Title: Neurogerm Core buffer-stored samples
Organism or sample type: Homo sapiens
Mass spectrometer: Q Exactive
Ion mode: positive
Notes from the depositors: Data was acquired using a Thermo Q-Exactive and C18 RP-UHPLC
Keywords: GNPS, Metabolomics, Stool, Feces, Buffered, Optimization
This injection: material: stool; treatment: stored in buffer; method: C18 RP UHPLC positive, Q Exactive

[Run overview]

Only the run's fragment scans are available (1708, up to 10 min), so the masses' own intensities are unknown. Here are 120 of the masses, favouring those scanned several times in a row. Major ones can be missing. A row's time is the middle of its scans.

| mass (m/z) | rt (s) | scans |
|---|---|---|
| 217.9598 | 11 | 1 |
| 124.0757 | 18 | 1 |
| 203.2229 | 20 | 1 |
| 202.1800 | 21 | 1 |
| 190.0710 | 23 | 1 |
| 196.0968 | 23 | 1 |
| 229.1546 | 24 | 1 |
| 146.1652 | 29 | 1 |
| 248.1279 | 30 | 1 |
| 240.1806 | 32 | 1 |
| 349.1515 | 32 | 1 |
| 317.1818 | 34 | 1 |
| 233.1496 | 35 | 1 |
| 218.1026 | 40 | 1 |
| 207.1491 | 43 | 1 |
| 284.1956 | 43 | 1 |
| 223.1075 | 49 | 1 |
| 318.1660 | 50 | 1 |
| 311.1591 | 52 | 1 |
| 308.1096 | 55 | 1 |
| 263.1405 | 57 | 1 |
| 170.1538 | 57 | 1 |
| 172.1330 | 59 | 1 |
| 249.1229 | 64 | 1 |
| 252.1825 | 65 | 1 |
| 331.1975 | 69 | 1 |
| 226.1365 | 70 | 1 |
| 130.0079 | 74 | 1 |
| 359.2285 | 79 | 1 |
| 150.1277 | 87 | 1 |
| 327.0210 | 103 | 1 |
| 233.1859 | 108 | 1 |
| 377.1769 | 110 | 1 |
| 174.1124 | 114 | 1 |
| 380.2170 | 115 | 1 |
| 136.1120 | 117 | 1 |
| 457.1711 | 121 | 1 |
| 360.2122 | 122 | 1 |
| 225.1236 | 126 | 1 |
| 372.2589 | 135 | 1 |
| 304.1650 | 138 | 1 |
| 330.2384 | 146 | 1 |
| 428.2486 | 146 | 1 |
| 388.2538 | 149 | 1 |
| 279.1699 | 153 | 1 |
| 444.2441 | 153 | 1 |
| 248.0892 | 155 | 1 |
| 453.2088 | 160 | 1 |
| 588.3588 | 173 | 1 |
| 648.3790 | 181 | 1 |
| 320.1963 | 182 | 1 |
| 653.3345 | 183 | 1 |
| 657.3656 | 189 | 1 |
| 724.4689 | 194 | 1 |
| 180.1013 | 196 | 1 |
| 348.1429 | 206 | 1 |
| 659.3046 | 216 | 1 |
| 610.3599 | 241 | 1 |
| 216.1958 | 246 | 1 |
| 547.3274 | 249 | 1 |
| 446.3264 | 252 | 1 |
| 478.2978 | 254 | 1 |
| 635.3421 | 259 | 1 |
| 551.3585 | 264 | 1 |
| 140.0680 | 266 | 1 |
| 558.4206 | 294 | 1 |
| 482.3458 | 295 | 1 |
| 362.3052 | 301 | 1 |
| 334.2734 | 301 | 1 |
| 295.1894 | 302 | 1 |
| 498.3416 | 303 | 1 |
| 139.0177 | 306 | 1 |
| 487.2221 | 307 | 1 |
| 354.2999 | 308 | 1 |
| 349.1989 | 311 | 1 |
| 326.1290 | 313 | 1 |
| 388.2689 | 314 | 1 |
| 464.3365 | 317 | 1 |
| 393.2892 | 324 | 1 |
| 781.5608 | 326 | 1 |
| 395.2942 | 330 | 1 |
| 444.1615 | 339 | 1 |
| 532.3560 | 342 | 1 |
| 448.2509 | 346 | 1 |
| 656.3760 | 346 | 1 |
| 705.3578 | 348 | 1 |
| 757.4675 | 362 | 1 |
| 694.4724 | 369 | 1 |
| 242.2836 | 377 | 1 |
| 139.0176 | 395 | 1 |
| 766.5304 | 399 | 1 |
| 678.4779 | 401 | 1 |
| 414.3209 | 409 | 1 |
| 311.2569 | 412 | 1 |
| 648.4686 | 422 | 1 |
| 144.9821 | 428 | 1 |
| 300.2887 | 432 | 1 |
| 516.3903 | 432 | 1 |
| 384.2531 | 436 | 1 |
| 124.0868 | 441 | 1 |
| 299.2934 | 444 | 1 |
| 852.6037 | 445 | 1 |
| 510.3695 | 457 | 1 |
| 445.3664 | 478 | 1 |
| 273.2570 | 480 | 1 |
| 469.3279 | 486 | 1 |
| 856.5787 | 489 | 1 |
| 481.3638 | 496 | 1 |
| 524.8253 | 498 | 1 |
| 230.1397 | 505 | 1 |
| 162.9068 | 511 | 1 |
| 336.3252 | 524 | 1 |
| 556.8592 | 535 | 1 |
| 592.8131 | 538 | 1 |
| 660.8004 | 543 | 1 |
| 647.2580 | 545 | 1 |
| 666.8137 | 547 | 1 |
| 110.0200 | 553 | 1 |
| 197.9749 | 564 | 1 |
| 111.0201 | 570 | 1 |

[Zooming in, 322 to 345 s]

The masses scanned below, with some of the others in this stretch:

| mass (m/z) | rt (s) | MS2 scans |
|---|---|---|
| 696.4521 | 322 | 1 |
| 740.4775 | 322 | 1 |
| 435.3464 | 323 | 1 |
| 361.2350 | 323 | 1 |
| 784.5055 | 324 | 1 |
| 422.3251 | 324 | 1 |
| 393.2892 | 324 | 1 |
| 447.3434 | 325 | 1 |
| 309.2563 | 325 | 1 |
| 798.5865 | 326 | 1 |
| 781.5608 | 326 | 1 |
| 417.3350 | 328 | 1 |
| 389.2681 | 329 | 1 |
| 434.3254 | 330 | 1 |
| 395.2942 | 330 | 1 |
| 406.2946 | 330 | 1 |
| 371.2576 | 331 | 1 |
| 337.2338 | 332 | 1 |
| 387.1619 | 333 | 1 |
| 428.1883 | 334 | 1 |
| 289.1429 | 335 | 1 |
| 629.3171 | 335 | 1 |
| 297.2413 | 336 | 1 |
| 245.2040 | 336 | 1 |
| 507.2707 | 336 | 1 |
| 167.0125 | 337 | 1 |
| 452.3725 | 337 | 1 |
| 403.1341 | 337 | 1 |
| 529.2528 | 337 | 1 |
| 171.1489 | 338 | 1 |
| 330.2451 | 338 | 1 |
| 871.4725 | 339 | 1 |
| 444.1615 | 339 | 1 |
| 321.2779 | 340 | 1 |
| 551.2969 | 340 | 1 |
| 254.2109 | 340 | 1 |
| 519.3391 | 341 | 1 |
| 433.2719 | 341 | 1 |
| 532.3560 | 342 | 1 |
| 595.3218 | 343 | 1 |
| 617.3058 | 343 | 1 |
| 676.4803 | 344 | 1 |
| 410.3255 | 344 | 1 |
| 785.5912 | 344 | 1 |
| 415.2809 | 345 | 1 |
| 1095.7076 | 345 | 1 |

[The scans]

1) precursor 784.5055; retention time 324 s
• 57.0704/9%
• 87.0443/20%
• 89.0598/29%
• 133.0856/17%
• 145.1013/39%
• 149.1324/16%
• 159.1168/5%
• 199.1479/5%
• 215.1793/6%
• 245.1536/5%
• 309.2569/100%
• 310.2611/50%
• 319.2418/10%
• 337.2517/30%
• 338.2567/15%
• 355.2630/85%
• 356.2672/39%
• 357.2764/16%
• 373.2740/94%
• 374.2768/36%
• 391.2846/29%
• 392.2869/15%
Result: Small ions: 159.1168 C12H15+, 149.1324 C11H17+, 145.1013 C11H13+, 89.0598 C4H9O2+, 87.0443 C4H7O2+, 57.0704 C4H9+. Often a marker: 89.0598 (polyethylene glycol unit); isomers are possible. No confident formula. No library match.

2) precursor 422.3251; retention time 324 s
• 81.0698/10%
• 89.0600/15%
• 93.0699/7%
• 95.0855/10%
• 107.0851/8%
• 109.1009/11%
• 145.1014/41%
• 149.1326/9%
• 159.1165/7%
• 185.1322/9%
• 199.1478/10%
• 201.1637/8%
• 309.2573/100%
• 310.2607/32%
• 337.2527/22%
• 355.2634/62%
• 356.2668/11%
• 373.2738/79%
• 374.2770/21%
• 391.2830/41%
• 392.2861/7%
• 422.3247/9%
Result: [M+NH4]+ of C25H40O4; probably methyl (3alpha)-3-hydroxy-12-oxocholan-24-oate, COC(=O)CCC(C)C1CCC2C3CCC4CC(O)CCC4(C)C3CC(=O)C12C or a near isomer. (p = 0.78). Likely class: Steroids and steroid derivatives.
Peak formulas, by exact mass: 422.3247: C25H44NO4+ (precursor); 391.2830: C24H39O4+; 373.2738: C24H37O3+; 355.2634: C24H35O2+; 337.2527: C24H33O+; 309.2573: C23H33+; 201.1637: C15H21+; 199.1478: C15H19+; 185.1322: C14H17+; 159.1165: C12H15+; 149.1326: C11H17+; 145.1014: C11H13+; 109.1009: C8H13+; 107.0851: C8H11+; 95.0855: C7H11+; 93.0699: C7H9+; 81.0698: C6H9+
Ranked candidates for C25H40O4 [M+NH4]+: methyl (3alpha)-3-hydroxy-12-oxocholan-24-oate, COC(=O)CCC(C)C1CCC2C3CCC4CC(O)CCC4(C)C3CC(=O)C12C: 0.19; COC(=O)CCC(C)C1CCC2C3CCC4CCCCC4(C)C3C(O)C(=O)C12C: 0.07; COC1CCC2(C)C(CCC3C2CC(=O)C2(C)C(C(C)CCC(=O)O)CCC32)C1: 0.05; not listed: 0.69

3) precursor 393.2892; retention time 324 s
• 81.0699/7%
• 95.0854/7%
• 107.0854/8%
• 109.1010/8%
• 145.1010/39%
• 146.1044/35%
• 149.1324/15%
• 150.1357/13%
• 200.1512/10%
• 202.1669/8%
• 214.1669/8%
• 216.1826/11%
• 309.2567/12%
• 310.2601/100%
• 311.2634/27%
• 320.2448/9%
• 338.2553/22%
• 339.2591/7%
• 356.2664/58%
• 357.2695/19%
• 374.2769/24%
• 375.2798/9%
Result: Small ions: 149.1324 C11H17+, 145.1010 C11H13+, 109.1010 C8H13+, 107.0854 C8H11+, 95.0854 C7H11+, 81.0699 C6H9+. No confident formula. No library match.

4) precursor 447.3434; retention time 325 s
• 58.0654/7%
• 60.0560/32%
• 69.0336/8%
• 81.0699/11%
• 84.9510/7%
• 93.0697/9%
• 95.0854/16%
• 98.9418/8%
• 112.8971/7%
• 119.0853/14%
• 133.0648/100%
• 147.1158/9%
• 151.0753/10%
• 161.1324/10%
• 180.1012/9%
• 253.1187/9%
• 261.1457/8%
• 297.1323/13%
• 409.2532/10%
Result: Best ion formula, uncertain: C28H47O4+. A better scan would help confirm this. (p = 0.69).
Peak formulas, by exact mass: 161.1324: C12H17+; 151.0753: C9H11O2+; 133.0648: C9H9O+; 119.0853: C9H11+; 95.0854: C7H11+; 93.0697: C7H9+; 81.0699: C6H9+; 69.0336: C4H5O+

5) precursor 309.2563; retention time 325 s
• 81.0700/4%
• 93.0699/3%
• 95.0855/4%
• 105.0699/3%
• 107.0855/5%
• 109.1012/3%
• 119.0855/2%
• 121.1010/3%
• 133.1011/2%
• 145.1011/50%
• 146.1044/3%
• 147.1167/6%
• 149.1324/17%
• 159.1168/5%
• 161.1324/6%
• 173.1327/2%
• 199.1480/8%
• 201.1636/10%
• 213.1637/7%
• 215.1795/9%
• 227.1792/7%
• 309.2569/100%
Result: Best ion formula, uncertain: C23H33+. This ion alone may not settle the call. (p = 0.59).
Peak formulas, by exact mass: 309.2569: C23H33+ (precursor); 227.1792: C17H23+; 215.1795: C16H23+; 213.1637: C16H21+; 201.1636: C15H21+; 199.1480: C15H19+; 173.1327: C13H17+; 161.1324: C12H17+; 159.1168: C12H15+; 149.1324: C11H17+; 147.1167: C11H15+; 145.1011: C11H13+; 133.1011: C10H13+; 121.1010: C9H13+; 119.0855: C9H11+; 109.1012: C8H13+; 107.0855: C8H11+; 105.0699: C8H9+; 95.0855: C7H11+; 93.0699: C7H9+; 81.0700: C6H9+

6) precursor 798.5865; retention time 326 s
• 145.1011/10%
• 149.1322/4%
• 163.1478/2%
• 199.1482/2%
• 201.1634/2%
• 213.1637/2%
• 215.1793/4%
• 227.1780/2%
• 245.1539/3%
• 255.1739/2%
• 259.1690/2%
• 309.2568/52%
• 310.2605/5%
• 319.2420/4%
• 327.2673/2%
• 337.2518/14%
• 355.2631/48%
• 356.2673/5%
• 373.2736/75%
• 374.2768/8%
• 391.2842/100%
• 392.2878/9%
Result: [2M+NH4]+ of C24H38O4; best candidate, uncertain: 12-Ketolithocholic acid, CC(CCC(=O)O)C1CCC2C3CCC4CC(O)CCC4(C)C3CC(=O)C12C. This ion alone may not settle the call. (p = 0.53).
Peak formulas, by exact mass: 391.2842: C24H39O4+; 373.2736: C24H37O3+; 355.2631: C24H35O2+; 337.2518: C24H33O+; 309.2568: C23H33+; 149.1322: C11H17+; 145.1011: C11H13+

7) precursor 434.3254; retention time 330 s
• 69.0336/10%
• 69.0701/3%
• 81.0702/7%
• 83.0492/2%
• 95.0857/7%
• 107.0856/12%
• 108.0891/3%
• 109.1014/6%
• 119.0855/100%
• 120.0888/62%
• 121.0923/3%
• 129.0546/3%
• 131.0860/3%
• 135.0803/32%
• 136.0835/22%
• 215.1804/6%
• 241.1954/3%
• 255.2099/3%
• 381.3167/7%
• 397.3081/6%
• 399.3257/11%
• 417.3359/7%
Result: The ion is C26H44NO4+. A better scan would help confirm this. (p = 0.95).
Peak formulas, by exact mass: 215.1804: C16H23+; 135.0803: C9H11O+; 119.0855: C9H11+; 109.1014: C8H13+; 107.0856: C8H11+; 95.0857: C7H11+; 81.0702: C6H9+; 69.0336: C4H5O+

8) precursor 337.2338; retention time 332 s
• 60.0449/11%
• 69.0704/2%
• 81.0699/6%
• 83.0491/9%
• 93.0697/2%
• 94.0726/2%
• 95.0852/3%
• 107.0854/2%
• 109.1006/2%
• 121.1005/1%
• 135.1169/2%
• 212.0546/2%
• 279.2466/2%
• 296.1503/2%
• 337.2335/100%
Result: Best ion formula, uncertain: C18H34NaO4+. This ion alone may not settle the call. (p = 0.86).
Peak formulas, by exact mass: 337.2335: C18H34NaO4+ (precursor); 135.1169: C10H15+; 121.1005: C9H13+; 109.1006: C8H13+; 107.0854: C8H11+; 95.0852: C7H11+; 93.0697: C7H9+; 83.0491: C5H7O+; 81.0699: C6H9+; 69.0704: C5H9+

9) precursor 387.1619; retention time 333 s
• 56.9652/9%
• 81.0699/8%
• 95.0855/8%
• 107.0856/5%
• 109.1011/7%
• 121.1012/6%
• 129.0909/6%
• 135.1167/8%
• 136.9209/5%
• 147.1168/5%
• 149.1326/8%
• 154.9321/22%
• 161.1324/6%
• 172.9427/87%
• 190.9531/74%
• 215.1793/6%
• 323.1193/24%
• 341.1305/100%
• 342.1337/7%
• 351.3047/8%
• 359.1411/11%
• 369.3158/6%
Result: Small ions: 161.1324 C12H17+, 149.1326 C11H17+, 135.1167 C10H15+, 121.1012 C9H13+, 109.1011 C8H13+, 107.0856 C8H11+, 95.0855 C7H11+, 81.0699 C6H9+. No confident formula. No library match.

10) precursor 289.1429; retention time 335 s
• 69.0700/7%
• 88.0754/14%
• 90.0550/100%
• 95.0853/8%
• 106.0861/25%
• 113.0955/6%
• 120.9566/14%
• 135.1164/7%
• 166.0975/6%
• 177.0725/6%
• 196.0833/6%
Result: Small ions: 135.1164 C10H15+, 106.0861 C4H12NO2+, 95.0853 C7H11+, 90.0550 C3H8NO2+, 88.0754 C4H10NO+, 69.0700 C5H9+. No confident formula. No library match.

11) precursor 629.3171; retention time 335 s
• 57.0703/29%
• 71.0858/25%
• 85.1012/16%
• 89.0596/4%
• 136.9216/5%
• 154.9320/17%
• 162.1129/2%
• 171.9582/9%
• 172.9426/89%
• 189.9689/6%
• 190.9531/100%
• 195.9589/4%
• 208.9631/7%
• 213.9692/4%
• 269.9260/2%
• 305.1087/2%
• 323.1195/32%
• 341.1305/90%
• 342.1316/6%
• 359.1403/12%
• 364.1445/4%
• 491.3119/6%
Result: Small ions: 85.1012 C6H13+, 71.0858 C5H11+, 57.0703 C4H9+. No confident formula. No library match.

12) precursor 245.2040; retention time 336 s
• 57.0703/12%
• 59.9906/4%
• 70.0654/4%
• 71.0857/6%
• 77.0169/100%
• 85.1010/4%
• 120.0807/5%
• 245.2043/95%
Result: Tentatively dodecyl carbamimidothioate, CCCCCCCCCCCCSC(=N)N or a related isomer (C13H28N2S, [M+H]+). (p = 0.57).
Peak formulas, by exact mass: 245.2043: C13H29N2S+ (precursor); 71.0857: C5H11+; 57.0703: C4H9+

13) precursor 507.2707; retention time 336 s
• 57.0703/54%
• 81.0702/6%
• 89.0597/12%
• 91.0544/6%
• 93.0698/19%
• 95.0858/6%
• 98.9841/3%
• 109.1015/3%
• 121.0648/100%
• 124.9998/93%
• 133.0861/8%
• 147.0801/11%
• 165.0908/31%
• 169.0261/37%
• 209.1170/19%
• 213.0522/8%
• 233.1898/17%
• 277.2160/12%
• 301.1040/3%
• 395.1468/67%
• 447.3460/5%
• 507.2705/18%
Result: [M+H]+ of C24H43O9P, probably CC(C)(C)CC(C)(C)c1ccc(OCCOCCOCCOCCOCCOP(=O)(O)O)cc1. (p = 0.75).
Peak formulas, by exact mass: 507.2705: C24H44O9P+ (precursor); 395.1468: C16H28O9P+ from *c1ccc(OCCOCCOCCOCCOCCOP(=O)(O)O)cc1; 277.2160: C18H29O2+ from *CCOCCOc1ccc(C(C)(C)CC(C)(C)C)cc1; 233.1898: C16H25O+ from *CCOc1ccc(C(C)(C)CC(C)(C)C)cc1; 213.0522: C6H14O6P+ from *CCOCCOCCOP(=O)(O)O; 209.1170: C12H17O3+; 169.0261: C4H10O5P+ from *CCOCCOP(=O)(O)O; 165.0908: C10H13O2+; 147.0801: C10H11O+; 133.0861: C6H13O3+; 124.9998: C2H6O4P+; 121.0648: C8H9O+; 95.0858: C7H11+; 93.0698: C7H9+; 91.0544: C7H7+; 89.0597: C4H9O2+; 81.0702: C6H9+; 57.0703: C4H9+ from *C(C)(C)C
Ranked candidates for C24H43O9P [M+H]+: CC(C)(C)CC(C)(C)c1ccc(OCCOCCOCCOCCOCCOP(=O)(O)O)cc1: 0.75; not listed: 0.25

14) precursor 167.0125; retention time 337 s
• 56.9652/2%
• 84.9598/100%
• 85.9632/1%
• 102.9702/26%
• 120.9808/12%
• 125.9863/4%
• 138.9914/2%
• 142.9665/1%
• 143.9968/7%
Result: Reads as calcium adduct ion (CaC5H7N2O2+). (p = 0.89)

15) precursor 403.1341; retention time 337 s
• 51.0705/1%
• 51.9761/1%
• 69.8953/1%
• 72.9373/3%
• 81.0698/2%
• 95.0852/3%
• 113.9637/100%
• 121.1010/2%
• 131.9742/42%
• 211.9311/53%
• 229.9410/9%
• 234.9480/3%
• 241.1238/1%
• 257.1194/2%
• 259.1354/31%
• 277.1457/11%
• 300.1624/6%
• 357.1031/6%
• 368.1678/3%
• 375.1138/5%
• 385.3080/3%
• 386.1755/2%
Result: Reads as iron adduct ion (FeC16H31N2O4S+). (p = 0.83)

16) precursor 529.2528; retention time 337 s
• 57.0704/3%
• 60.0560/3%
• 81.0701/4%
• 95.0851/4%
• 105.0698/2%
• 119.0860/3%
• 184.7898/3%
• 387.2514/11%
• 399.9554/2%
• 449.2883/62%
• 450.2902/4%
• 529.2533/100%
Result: Elutes with scan 13, and together they fit one molecule, C24H43O9P, as [M+H]+ there and [M+Na]+ here. [M+Na]+ of C24H43O9P, probably CC(C)(C)CC(C)(C)c1ccc(OCCOCCOCCOCCOCCOP(=O)(O)O)cc1. This ion alone may not settle the call. (p = 0.70).
Peak formulas, by exact mass: 529.2533: C24H43NaO9P+ (precursor); 449.2883: C24H42NaO6+; 119.0860: C9H11+; 105.0698: C8H9+; 95.0851: C7H11+; 81.0701: C6H9+; 57.0704: C4H9+ from *C(C)(C)C

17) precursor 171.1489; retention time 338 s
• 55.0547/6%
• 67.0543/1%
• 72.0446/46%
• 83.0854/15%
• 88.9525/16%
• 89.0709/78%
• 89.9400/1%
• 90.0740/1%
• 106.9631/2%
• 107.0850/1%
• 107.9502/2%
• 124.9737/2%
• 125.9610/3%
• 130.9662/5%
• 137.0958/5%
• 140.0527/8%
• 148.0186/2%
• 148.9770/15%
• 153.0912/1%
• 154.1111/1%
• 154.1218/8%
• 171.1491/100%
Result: [M+H]+ of C9H18N2O; best candidate, uncertain: 3-Cyclohexyl-1,1-dimethylurea, CN(C)C(=O)NC1CCCCC1. A better scan would help confirm this. (p = 0.69).
Peak formulas, by exact mass: 171.1491: C9H19N2O+ (precursor); 154.1218: C9H16NO+; 89.0709: C3H9N2O+; 83.0854: C6H11+; 72.0446: C3H6NO+; 55.0547: C4H7+
Ranked candidates for C9H18N2O [M+H]+: 3-Cyclohexyl-1,1-dimethylurea, CN(C)C(=O)NC1CCCCC1: 0.69; not listed: 0.31

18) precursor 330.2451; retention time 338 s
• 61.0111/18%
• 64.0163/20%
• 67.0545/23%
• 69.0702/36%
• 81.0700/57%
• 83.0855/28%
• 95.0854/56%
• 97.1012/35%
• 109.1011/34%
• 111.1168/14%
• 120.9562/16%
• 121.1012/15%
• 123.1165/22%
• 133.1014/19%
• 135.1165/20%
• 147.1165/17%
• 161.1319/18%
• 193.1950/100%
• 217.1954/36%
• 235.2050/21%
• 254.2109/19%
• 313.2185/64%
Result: Mass differences fit NH3 to 313.2185. Formula candidates: C18H36NO2S+, score 0.60. If C18H36NO2S+: fragments: 313.2185 C18H33O2S+, 254.2109 C15H28NO2+, 235.2050 C16H27O+, 217.1954 C16H25+, 193.1950 C14H25+, 161.1319 C12H17+, 147.1165 C11H15+, 135.1165 C10H15+, 133.1014 C10H13+, 123.1165 C9H15+, 121.1012 C9H13+, 111.1168 C8H15+, 109.1011 C8H13+, 97.1012 C7H13+, 95.0854 C7H11+, 83.0855 C6H11+, 81.0700 C6H9+, 69.0702 C5H9+, 67.0545 C5H7+, 61.0111 C2H5S+. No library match.

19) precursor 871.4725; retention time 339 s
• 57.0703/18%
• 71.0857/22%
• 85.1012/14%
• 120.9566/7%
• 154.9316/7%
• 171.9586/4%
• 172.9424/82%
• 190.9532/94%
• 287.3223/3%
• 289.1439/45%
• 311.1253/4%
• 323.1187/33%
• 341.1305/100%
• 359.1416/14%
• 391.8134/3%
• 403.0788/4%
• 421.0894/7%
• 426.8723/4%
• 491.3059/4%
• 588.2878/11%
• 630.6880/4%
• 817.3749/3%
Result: Small ions: 85.1012 C6H13+, 71.0857 C5H11+, 57.0703 C4H9+. No confident formula. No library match.

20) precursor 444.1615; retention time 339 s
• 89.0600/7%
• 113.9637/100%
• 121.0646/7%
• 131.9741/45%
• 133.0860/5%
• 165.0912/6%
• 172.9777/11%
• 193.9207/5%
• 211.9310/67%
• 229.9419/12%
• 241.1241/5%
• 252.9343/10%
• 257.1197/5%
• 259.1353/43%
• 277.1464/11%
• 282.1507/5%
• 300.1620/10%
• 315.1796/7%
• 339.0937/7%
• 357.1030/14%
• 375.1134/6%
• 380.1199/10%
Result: Reads as iron adduct ion (FeC18H34N3O4S+). (p = 0.55)

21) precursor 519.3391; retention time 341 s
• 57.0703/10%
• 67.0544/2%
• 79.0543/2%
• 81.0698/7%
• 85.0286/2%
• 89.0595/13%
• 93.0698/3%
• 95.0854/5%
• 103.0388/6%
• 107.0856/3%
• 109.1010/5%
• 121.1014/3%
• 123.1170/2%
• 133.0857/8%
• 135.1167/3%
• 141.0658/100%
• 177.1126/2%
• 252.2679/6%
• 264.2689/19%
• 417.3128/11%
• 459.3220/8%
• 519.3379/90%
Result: Small ions: 141.0658 C6H9N2O2+, 103.0388 C4H7O3+, 95.0854 C7H11+, 89.0595 C4H9O2+, 81.0698 C6H9+, 57.0703 C4H9+. No confident formula. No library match.

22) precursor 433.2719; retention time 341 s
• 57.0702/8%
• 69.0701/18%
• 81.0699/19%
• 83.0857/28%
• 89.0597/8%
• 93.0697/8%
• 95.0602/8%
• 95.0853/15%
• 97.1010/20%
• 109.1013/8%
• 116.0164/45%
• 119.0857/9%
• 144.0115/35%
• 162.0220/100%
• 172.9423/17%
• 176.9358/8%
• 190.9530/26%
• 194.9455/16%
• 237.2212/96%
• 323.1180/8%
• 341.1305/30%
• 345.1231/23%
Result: Best ion formula, uncertain: C21H41N2O5S+. (p = 0.69).
Peak formulas, by exact mass: 237.2212: C16H29O+; 162.0220: C5H8NO3S+; 144.0115: C5H6NO2S+; 119.0857: C9H11+; 116.0164: C4H6NOS+; 109.1013: C8H13+; 97.1010: C7H13+; 95.0853: C7H11+; 95.0602: C5H7N2+; 93.0697: C7H9+; 83.0857: C6H11+; 81.0699: C6H9+; 69.0701: C5H9+; 57.0702: C4H9+
Ranked candidates for C21H40N2O5S [M+H]+: CCCCCCCCCCCCCC(O)CC(=O)NC(CS)C(=O)NCC(=O)O (in silico): 0.18; not listed: 0.82

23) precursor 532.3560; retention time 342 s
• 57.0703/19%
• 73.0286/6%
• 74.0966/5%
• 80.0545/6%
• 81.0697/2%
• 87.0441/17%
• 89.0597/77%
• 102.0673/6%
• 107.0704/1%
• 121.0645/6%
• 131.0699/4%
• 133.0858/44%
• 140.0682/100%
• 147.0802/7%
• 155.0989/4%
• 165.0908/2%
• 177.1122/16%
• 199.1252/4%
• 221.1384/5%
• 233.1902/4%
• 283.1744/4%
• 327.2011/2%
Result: Small ions: 89.0597 C4H9O2+, 87.0441 C4H7O2+, 73.0286 C3H5O2+, 57.0703 C4H9+. Often a marker: 89.0597 (polyethylene glycol unit); isomers are possible. No confident formula. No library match.

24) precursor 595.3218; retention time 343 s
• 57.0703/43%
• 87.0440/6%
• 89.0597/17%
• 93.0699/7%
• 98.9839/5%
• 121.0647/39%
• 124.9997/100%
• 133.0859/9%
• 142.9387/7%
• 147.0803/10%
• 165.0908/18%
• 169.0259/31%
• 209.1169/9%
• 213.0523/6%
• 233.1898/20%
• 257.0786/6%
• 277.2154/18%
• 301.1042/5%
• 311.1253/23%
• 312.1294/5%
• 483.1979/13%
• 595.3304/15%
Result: Small ions: 133.0859 C6H13O3+, 93.0699 C7H9+, 89.0597 C4H9O2+, 87.0440 C4H7O2+, 57.0703 C4H9+. Often a marker: 89.0597 (polyethylene glycol unit); isomers are possible. Formula candidates: C33H48NaO8+, score 0.14. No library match.

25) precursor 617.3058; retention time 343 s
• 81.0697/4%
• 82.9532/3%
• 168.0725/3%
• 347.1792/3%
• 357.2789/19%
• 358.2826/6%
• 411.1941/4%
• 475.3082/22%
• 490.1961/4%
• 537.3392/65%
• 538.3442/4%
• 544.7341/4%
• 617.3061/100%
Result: Mass differences fit HPO3 to 537.3392. Small ions: 81.0697 C6H9+. No confident formula. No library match.

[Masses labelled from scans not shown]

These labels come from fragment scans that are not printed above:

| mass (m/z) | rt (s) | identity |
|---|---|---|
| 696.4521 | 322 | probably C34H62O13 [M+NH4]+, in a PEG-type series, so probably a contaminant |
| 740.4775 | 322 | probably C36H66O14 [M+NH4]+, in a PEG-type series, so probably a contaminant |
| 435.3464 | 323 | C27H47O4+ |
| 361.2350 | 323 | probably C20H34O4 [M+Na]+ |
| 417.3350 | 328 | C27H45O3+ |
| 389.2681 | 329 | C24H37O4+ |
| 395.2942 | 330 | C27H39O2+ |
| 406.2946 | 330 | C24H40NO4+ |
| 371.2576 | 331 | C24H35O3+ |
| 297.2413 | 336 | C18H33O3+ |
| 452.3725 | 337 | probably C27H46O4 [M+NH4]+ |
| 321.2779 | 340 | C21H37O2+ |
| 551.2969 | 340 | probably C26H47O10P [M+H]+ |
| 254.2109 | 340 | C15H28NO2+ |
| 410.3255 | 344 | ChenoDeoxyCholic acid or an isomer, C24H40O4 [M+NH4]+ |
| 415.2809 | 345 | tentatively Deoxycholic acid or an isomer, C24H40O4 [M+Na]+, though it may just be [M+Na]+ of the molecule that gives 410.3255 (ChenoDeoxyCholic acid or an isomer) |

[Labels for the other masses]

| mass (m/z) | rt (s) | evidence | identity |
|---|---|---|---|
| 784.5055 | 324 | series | likely an ethoxylated polymer, in a series with steps of C2H4O |
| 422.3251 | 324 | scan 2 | likely methyl (3alpha)-3-hydroxy-12-oxocholan-24-oate or an isomer, C25H40O4 [M+NH4]+ |
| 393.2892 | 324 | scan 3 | not assigned |
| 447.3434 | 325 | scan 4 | tentatively C28H47O4+ |
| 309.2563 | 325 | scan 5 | tentatively C23H33+ |
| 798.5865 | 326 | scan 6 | tentatively 12-Ketolithocholic acid, C24H38O4 [2M+NH4]+ |
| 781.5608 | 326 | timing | probably [2M+H]+ of the molecule that gives 798.5865 (tentatively 12-Ketolithocholic acid) |
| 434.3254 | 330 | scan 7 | probably C26H44NO4+ |
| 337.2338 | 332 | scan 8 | tentatively C18H34NaO4+ |
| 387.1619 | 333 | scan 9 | not assigned |
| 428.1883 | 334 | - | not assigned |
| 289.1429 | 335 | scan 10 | not assigned |
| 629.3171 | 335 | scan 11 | not assigned |
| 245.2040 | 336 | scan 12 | tentatively dodecyl carbamimidothioate or an isomer, C13H28N2S [M+H]+ |
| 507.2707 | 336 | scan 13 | likely CC(C)(C)CC(C)(C)c1ccc(OCCOCCOCCOCCOCCOP(=O)(O)O)cc1, C24H43O9P [M+H]+, usually a lab contaminant |
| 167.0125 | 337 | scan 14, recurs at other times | probably a calcium adduct ion (perhaps background, or a peak's tail) |
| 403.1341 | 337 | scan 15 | probably an iron adduct ion |
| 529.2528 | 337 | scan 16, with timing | probably [M+Na]+ of the molecule that gives 507.2707 (C24H43O9P), usually a lab contaminant |
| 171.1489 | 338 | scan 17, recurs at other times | tentatively 3-Cyclohexyl-1,1-dimethylurea, C9H18N2O [M+H]+ (perhaps background, or a peak's tail) |
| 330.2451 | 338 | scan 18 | not assigned |
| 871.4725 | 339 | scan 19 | not assigned |
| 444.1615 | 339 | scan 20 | probably an iron adduct ion |
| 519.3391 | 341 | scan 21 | not assigned |
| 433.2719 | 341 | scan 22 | tentatively C21H41N2O5S+ |
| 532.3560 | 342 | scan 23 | not assigned |
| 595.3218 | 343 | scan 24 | not assigned |
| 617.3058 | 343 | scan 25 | not assigned |
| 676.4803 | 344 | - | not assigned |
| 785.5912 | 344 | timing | probably [2M+H]+ of the molecule that gives 410.3255 (ChenoDeoxyCholic acid or an isomer) |
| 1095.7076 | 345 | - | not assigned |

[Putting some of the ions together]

- At 326 s, 2 masses probably come from one molecule, tentatively 12-Ketolithocholic acid (C24H38O4): 798.5865 [2M+NH4]+ and 781.5608 [2M+H]+.
- At 336 s, 2 masses probably come from one molecule, likely CC(C)(C)CC(C)(C)c1ccc(OCCOCCOCCOCCOCCOP(=O)(O)O)cc1 (C24H43O9P), usually a lab contaminant: 507.2707 [M+H]+ and 529.2528 [M+Na]+.
- At 344 s, 2 masses probably come from one molecule, ChenoDeoxyCholic acid or an isomer (C24H40O4): 410.3255 [M+NH4]+ and 785.5912 [2M+H]+.